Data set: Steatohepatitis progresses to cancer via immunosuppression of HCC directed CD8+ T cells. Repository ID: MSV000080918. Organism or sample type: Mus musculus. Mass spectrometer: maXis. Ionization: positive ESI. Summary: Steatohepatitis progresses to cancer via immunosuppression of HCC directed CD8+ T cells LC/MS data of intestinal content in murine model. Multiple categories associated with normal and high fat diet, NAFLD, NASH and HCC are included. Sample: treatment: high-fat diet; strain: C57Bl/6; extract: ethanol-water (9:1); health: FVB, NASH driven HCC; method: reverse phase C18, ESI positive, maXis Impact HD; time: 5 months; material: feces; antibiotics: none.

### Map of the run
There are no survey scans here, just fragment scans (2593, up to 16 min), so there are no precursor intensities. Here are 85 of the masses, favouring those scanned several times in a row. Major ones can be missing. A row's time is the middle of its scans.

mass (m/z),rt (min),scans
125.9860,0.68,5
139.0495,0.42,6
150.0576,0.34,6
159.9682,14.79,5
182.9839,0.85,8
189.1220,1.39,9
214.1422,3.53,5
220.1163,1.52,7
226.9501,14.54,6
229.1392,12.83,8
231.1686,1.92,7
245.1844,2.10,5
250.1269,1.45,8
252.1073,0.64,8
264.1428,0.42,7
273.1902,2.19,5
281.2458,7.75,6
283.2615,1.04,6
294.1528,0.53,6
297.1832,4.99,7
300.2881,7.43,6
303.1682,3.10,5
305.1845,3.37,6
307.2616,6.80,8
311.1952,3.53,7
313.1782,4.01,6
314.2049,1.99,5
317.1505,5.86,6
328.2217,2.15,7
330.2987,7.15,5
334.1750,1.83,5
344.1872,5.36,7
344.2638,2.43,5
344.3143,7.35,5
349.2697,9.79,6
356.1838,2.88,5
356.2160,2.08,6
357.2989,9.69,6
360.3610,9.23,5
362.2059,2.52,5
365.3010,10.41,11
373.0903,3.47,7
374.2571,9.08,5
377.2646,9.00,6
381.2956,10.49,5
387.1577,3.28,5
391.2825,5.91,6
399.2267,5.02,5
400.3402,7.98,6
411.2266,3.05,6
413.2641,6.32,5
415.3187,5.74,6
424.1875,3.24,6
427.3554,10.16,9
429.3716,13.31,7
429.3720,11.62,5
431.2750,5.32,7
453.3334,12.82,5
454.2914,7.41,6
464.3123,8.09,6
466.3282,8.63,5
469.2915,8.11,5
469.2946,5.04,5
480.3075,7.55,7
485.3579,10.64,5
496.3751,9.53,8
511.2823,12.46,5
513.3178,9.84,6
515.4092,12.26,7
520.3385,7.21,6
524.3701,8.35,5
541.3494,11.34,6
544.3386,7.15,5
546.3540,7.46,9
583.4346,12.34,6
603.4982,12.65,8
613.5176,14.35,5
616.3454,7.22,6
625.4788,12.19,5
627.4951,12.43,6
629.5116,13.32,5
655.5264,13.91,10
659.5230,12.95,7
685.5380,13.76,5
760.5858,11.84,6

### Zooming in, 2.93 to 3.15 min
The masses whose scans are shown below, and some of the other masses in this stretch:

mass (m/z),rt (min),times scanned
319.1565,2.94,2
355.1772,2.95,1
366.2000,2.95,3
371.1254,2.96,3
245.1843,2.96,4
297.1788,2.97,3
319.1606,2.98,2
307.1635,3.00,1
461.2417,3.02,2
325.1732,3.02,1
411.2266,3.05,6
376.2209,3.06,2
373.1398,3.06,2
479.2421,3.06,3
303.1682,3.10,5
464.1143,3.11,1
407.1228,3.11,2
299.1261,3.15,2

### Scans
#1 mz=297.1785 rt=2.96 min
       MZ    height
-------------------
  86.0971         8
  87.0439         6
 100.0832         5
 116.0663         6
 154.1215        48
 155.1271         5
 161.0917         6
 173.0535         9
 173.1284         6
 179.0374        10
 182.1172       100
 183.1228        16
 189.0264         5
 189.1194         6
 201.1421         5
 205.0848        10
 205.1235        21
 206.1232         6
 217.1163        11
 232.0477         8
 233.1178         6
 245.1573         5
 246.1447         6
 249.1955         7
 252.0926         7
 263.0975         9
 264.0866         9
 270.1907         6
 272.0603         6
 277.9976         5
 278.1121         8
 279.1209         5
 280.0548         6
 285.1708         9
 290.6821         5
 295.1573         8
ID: Likely formula C15H24N2O4 ([M+H]+, ion C15H25N2O4+). A better scan would help confirm this. Confidence 0.71.
Assigned peaks: 233.1178 C14H17O3+; 217.1163 C9H17N2O4+ (loss of C6H8); 205.0848 C12H13O3+; 182.1172 C10H16NO2+; 173.1284 C8H17N2O2+; 173.0535 C6H9N2O4+; 161.0917 C6H13N2O3+; 154.1215 C9H16NO+; 87.0439 C4H7O2+; 86.0971 C5H12N+

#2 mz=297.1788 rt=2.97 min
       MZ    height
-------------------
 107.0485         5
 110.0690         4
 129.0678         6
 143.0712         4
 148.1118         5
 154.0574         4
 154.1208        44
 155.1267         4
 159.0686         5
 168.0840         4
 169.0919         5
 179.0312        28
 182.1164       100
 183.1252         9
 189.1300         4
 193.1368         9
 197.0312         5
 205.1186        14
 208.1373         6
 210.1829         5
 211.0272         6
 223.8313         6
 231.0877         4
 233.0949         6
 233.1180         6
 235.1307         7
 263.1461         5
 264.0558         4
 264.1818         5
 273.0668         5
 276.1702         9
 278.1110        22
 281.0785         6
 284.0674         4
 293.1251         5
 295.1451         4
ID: Likely formula C15H24N2O4 ([M+H]+, ion C15H25N2O4+). A better scan would help confirm this. Confidence 0.72.
Assigned peaks: 235.1307 C14H19O3+ (loss of CH6N2O); 233.1180 C14H17O3+; 210.1829 C13H24NO+ (loss of C2HNO3); 205.1186 C8H17N2O4+ (loss of C7H8); 182.1164 C10H16NO2+; 154.1208 C9H16NO+; 148.1118 C10H14N+; 129.0678 C10H9+; 107.0485 C7H7O+

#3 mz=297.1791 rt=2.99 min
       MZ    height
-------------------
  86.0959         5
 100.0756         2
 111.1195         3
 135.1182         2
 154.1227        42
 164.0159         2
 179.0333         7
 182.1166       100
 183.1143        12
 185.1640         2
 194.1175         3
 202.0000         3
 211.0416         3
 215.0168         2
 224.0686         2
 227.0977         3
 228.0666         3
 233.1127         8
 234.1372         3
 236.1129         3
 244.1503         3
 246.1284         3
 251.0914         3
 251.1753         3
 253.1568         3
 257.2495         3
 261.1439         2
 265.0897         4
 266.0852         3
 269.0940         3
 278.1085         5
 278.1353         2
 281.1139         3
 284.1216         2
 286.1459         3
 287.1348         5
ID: Likely formula C15H24N2O4 ([M+H]+, ion C15H25N2O4+). A better scan would help confirm this. Confidence 0.79.
Assigned peaks: 183.1143 C14H15+; 182.1166 C10H16NO2+; 154.1227 C9H16NO+; 86.0959 C5H12N+

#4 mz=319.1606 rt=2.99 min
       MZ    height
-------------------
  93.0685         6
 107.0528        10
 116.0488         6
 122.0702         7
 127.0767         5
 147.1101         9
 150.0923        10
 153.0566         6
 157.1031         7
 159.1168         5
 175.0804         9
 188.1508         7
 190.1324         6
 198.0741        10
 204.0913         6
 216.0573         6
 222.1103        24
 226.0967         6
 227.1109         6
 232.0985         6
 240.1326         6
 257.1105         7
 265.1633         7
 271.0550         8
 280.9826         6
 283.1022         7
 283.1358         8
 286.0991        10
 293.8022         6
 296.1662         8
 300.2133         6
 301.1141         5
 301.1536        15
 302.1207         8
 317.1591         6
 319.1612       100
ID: Elutes with scan 1, and the two masses fit one molecule, C15H24N2O4, as [M+H]+ there and [M+Na]+ here. The ion is then C15H24N2NaO4+.
Assigned peaks: 319.1612 C15H24N2NaO4+ precursor; 301.1536 C15H22N2NaO3+ (loss of H2O); 257.1105 C14H18NaO3+ (loss of CH6N2O); 240.1326 C14H19NNaO+ (loss of CH5NO3); 159.1168 C12H15+; 147.1101 C6H15N2O2+; 116.0488 C8H6N+

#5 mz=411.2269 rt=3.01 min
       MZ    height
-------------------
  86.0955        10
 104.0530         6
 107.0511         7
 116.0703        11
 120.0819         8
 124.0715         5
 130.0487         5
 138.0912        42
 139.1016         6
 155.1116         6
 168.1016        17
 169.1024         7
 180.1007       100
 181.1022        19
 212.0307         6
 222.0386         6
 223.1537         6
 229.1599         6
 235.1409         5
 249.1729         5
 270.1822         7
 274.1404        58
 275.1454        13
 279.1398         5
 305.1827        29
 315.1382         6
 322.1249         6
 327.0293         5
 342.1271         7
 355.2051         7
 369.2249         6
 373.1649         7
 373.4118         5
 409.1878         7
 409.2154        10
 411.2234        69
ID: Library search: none. Formula: undetermined. Fragments with one fitting formula: 116.0703 C5H10NO2+, 86.0955 C5H12N+.

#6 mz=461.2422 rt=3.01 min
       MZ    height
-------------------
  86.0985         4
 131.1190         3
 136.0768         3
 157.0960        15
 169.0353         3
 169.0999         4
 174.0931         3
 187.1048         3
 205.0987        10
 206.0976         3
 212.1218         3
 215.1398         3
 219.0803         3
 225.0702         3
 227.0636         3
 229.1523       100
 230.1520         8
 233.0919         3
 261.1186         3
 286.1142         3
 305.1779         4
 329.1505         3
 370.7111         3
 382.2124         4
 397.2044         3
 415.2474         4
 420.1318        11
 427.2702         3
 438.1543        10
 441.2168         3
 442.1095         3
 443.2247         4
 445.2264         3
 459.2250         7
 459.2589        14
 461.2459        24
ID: Likely formula C20H36N4O6S ([M+H]+, ion C20H37N4O6S+). Confidence 0.87. Class: Carboxylic acids and derivatives. A better scan would help confirm this.
Assigned peaks: 230.1520 C15H20NO+; 229.1523 C11H21N2O3+; 169.0999 C13H13+; 157.0960 C7H13N2O2+

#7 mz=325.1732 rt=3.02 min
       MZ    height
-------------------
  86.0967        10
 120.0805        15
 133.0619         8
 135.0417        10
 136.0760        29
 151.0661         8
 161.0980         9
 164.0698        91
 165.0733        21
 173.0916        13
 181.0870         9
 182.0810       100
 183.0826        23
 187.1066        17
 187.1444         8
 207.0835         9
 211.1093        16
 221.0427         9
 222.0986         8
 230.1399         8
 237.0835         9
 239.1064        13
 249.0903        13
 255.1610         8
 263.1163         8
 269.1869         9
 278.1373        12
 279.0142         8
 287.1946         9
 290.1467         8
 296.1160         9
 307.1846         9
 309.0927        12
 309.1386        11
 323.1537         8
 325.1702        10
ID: Tentative composition C16H25N2O5+. This ion alone may not settle the call. Confidence 0.55.
Assigned peaks: 325.1702 C16H25N2O5+ precursor; 278.1373 C15H20NO4+ (loss of CH5NO); 269.1869 C14H25N2O3+ (loss of C2O2); 237.0835 C11H13N2O4+ (loss of C5H12O); 211.1093 C15H15O+; 187.1444 C9H19N2O2+; 187.1066 C8H15N2O3+; 182.0810 C9H12NO3+; 173.0916 C7H13N2O3+; 164.0698 C9H10NO2+; 136.0760 C8H10NO+; 135.0417 C8H7O2+; 120.0805 C8H10N+; 86.0967 C5H12N+

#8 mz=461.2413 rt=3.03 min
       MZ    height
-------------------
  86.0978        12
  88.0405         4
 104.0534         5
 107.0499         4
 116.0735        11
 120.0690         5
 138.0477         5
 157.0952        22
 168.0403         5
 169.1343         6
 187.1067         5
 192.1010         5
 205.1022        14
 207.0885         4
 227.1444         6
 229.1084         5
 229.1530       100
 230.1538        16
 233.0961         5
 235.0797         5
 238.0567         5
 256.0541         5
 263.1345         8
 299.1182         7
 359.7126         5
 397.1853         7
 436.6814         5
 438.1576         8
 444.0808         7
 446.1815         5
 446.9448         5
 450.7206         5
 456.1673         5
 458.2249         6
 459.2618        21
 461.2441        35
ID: Likely formula C20H36N4O6S ([M+H]+, ion C20H37N4O6S+). Confidence 0.88. Class: Carboxylic acids and derivatives. A better scan would help confirm this.
Assigned peaks: 461.2441 C20H37N4O6S+ precursor; 397.1853 C18H29N4O4S+; 256.0541 C9H10N3O6+; 229.1530 C11H21N2O3+; 227.1444 C13H23OS+; 205.1022 C13H17S+; 192.1010 C11H14NO2+; 187.1067 C8H15N2O3+; 168.0403 C6H6N3O3+; 157.0952 C7H13N2O2+; 107.0499 C7H7O+; 104.0534 C4H10NS+; 88.0405 C3H6NO2+

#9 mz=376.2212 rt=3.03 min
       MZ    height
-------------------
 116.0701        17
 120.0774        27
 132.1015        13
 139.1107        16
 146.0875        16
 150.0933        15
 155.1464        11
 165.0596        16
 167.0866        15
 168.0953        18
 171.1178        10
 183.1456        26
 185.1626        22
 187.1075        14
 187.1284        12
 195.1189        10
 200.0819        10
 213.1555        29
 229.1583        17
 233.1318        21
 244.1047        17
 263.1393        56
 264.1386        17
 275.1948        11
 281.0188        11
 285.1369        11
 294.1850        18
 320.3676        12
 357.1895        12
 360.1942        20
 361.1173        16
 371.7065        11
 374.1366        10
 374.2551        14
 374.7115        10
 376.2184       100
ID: Likely formula C20H29N3O4 ([M+H]+, ion C20H30N3O4+). A better scan would help confirm this. Confidence 0.74.
Assigned peaks: 376.2184 C20H30N3O4+ precursor; 264.1386 C18H18NO+; 244.1047 C13H14N3O2+; 233.1318 C18H17+; 229.1583 C16H21O+; 187.1075 C8H15N2O3+; 185.1626 C10H21N2O+; 168.0953 C4H14N3O4+; 139.1107 C9H15O+; 132.1015 C6H14NO2+; 116.0701 C5H10NO2+
Ranked candidates for C20H29N3O4 [M+H]+: Leu-Pro-Phe, CC(C)CC(N)C(=O)N1CCCC1C(=O)NC(Cc1ccccc1)C(=O)O: 11%; Phe-Pro-Ile, CCC(C)C(NC(=O)C1CCCN1C(=O)C(N)Cc1ccccc1)C(=O)O: 10%; Ile-Pro-Phe, CCC(C)C(N)C(=O)N1CCCC1C(=O)NC(Cc1ccccc1)C(=O)O: 7%; Ile-Phe-Pro, CCC(C)C(N)C(=O)NC(Cc1ccccc1)C(=O)N1CCCC1C(=O)O: 4%; CC(C)CC(N)C(=O)N1CCC(C(=O)NC(C(=O)O)c2ccccc2)CC1: 4%; something else: 64%

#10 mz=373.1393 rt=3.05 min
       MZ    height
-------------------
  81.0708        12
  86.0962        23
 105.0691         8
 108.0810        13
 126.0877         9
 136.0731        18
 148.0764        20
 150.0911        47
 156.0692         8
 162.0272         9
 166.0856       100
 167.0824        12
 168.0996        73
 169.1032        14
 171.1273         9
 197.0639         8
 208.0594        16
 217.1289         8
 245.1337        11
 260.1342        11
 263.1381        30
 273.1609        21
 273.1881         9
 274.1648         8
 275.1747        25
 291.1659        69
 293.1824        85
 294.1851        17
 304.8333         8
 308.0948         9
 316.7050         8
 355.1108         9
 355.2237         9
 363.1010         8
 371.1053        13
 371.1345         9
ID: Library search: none. Formula: undetermined. Neutral losses: SO3 to 293.1824. Fragments with one fitting formula: 108.0810 C7H10N+, 86.0962 C5H12N+, 81.0708 C6H9+. Often a marker: 86.0962 (leucine or isoleucine immonium); isomers are possible.

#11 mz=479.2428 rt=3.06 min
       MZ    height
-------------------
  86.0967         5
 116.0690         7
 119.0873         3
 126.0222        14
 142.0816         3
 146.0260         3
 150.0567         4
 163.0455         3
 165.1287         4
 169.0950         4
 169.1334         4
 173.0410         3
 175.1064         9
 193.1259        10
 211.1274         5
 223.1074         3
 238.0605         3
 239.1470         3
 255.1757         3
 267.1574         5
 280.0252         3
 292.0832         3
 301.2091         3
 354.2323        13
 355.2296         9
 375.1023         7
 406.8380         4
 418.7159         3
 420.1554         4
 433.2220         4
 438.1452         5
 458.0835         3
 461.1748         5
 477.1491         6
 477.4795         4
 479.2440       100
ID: Tentative composition C21H36N4NaO7+. This ion alone may not settle the call.

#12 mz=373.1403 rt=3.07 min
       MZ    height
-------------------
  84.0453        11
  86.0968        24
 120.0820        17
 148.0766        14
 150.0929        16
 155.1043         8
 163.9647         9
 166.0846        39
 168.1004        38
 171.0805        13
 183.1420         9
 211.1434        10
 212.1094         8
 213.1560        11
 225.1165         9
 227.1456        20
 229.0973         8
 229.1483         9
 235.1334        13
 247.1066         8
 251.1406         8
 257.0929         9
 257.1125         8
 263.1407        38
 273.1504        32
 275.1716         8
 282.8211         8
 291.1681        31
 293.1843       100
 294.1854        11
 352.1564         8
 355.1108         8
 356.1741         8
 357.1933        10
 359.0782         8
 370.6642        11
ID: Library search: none. Formula: undetermined. Neutral losses: SO3 to 293.1843. Fragments with one fitting formula: 86.0968 C5H12N+, 84.0453 C4H6NO+. Often a marker: 86.0968 (leucine or isoleucine immonium); isomers are possible.

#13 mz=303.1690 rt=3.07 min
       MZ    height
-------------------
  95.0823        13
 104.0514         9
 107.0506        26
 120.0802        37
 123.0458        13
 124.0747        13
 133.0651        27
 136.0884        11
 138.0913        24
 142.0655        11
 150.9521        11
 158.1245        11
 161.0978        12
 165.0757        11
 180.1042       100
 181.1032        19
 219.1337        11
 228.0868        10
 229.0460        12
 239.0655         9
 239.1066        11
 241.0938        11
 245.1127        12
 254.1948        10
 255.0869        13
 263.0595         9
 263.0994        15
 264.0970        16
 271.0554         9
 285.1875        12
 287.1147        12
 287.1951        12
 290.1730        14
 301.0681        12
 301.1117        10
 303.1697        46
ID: Tentative composition C17H23N2O3+. A better scan would help confirm this. Some main peaks are unassigned, so the spectrum may be mixed.

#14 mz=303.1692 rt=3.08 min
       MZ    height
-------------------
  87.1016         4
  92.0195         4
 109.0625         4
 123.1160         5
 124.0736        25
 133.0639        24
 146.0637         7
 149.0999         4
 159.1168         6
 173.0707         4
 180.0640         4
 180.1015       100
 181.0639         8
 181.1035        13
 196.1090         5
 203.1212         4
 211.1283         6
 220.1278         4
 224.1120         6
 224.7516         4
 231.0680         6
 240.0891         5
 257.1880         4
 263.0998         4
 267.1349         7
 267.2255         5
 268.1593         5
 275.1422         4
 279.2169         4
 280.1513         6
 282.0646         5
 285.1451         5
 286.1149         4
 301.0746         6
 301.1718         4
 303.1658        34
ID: Tentative composition C17H23N2O3+. A better scan would help confirm this. Confidence 0.84.
Assigned peaks: 303.1658 C17H23N2O3+ precursor; 196.1090 C14H14N+; 180.1015 C10H14NO2+; 180.0640 C9H10NO3+; 173.0707 C10H9N2O+; 159.1168 C12H15+; 133.0639 C9H9O+; 124.0736 C7H10NO+; 123.1160 C9H15+; 109.0625 C7H9O+

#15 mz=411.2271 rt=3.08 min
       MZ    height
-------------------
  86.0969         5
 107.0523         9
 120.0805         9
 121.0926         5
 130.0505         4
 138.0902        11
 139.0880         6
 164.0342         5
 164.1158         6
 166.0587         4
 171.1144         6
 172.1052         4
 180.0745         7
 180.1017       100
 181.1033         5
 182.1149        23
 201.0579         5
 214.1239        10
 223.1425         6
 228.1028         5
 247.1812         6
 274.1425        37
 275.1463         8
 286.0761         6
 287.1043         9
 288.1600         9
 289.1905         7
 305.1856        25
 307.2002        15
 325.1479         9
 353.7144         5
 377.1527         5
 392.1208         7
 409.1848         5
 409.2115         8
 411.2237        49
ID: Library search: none. Formula: undetermined. Fragments with one fitting formula: 120.0805 C8H10N+, 86.0969 C5H12N+.

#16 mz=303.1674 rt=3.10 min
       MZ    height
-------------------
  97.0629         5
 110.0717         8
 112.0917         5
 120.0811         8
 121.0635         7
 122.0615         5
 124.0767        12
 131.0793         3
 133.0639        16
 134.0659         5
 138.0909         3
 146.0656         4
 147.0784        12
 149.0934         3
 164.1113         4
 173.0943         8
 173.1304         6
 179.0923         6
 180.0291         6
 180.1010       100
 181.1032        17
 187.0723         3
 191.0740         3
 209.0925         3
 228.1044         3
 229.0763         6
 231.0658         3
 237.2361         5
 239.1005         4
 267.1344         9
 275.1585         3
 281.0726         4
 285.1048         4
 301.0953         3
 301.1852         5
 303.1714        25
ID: Likely formula C17H22N2O3 ([M+H]+, ion C17H23N2O3+). A better scan would help confirm this. Confidence 0.78.
Assigned peaks: 303.1714 C17H23N2O3+ precursor; 180.1010 C10H14NO2+; 173.1304 C13H17+; 173.0943 C12H13O+; 147.0784 C10H11O+; 133.0639 C9H9O+; 121.0635 C8H9O+; 120.0811 C8H10N+; 97.0629 C6H9O+

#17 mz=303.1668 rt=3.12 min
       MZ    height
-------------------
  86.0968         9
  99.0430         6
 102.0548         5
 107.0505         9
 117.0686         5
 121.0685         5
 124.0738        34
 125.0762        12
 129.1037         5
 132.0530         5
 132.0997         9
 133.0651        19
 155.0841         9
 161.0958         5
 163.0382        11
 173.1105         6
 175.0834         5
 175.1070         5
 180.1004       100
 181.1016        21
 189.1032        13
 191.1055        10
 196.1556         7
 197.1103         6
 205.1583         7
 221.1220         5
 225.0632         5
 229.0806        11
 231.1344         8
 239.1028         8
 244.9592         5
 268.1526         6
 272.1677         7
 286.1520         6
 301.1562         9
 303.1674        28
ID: Tentative composition C17H23N2O3+. A better scan would help confirm this. Confidence 0.74.
Assigned peaks: 303.1674 C17H23N2O3+ precursor; 239.1028 C16H15O2+; 231.1344 C15H19O2+ (loss of C2H4N2O); 205.1583 C14H21O+ (loss of C3H2N2O2); 191.1055 C12H15O2+; 180.1004 C10H14NO2+; 175.1070 C7H15N2O3+; 163.0382 C9H7O3+; 161.0958 C11H13O+; 155.0841 C12H11+; 133.0651 C9H9O+; 132.0997 C6H14NO2+; 124.0738 C7H10NO+; 117.0686 C9H9+; 102.0548 C4H8NO2+; 99.0430 C5H7O2+; 86.0968 C5H12N+

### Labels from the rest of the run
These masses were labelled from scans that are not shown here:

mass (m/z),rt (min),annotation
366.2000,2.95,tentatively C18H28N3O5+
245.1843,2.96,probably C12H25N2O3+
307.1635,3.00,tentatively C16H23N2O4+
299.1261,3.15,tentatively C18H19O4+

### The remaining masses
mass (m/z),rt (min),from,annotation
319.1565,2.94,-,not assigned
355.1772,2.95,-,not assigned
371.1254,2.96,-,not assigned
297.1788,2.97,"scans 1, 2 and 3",probably C15H24N2O4 [M+H]+
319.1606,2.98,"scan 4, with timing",probably [M+Na]+ of the molecule that gives 297.1788 (C15H24N2O4)
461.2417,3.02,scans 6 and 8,probably C20H36N4O6S [M+H]+
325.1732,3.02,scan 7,tentatively C16H25N2O5+
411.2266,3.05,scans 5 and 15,not assigned
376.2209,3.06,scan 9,probably C20H29N3O4 [M+H]+
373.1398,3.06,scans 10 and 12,not assigned
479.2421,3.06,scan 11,tentatively C21H36N4NaO7+
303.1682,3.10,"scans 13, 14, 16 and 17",probably C17H22N2O3 [M+H]+
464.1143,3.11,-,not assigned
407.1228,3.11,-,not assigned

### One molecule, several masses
- At 2.97 min, 2 masses probably come from one molecule, C15H24N2O4: 297.1788 [M+H]+ and 319.1606 [M+Na]+.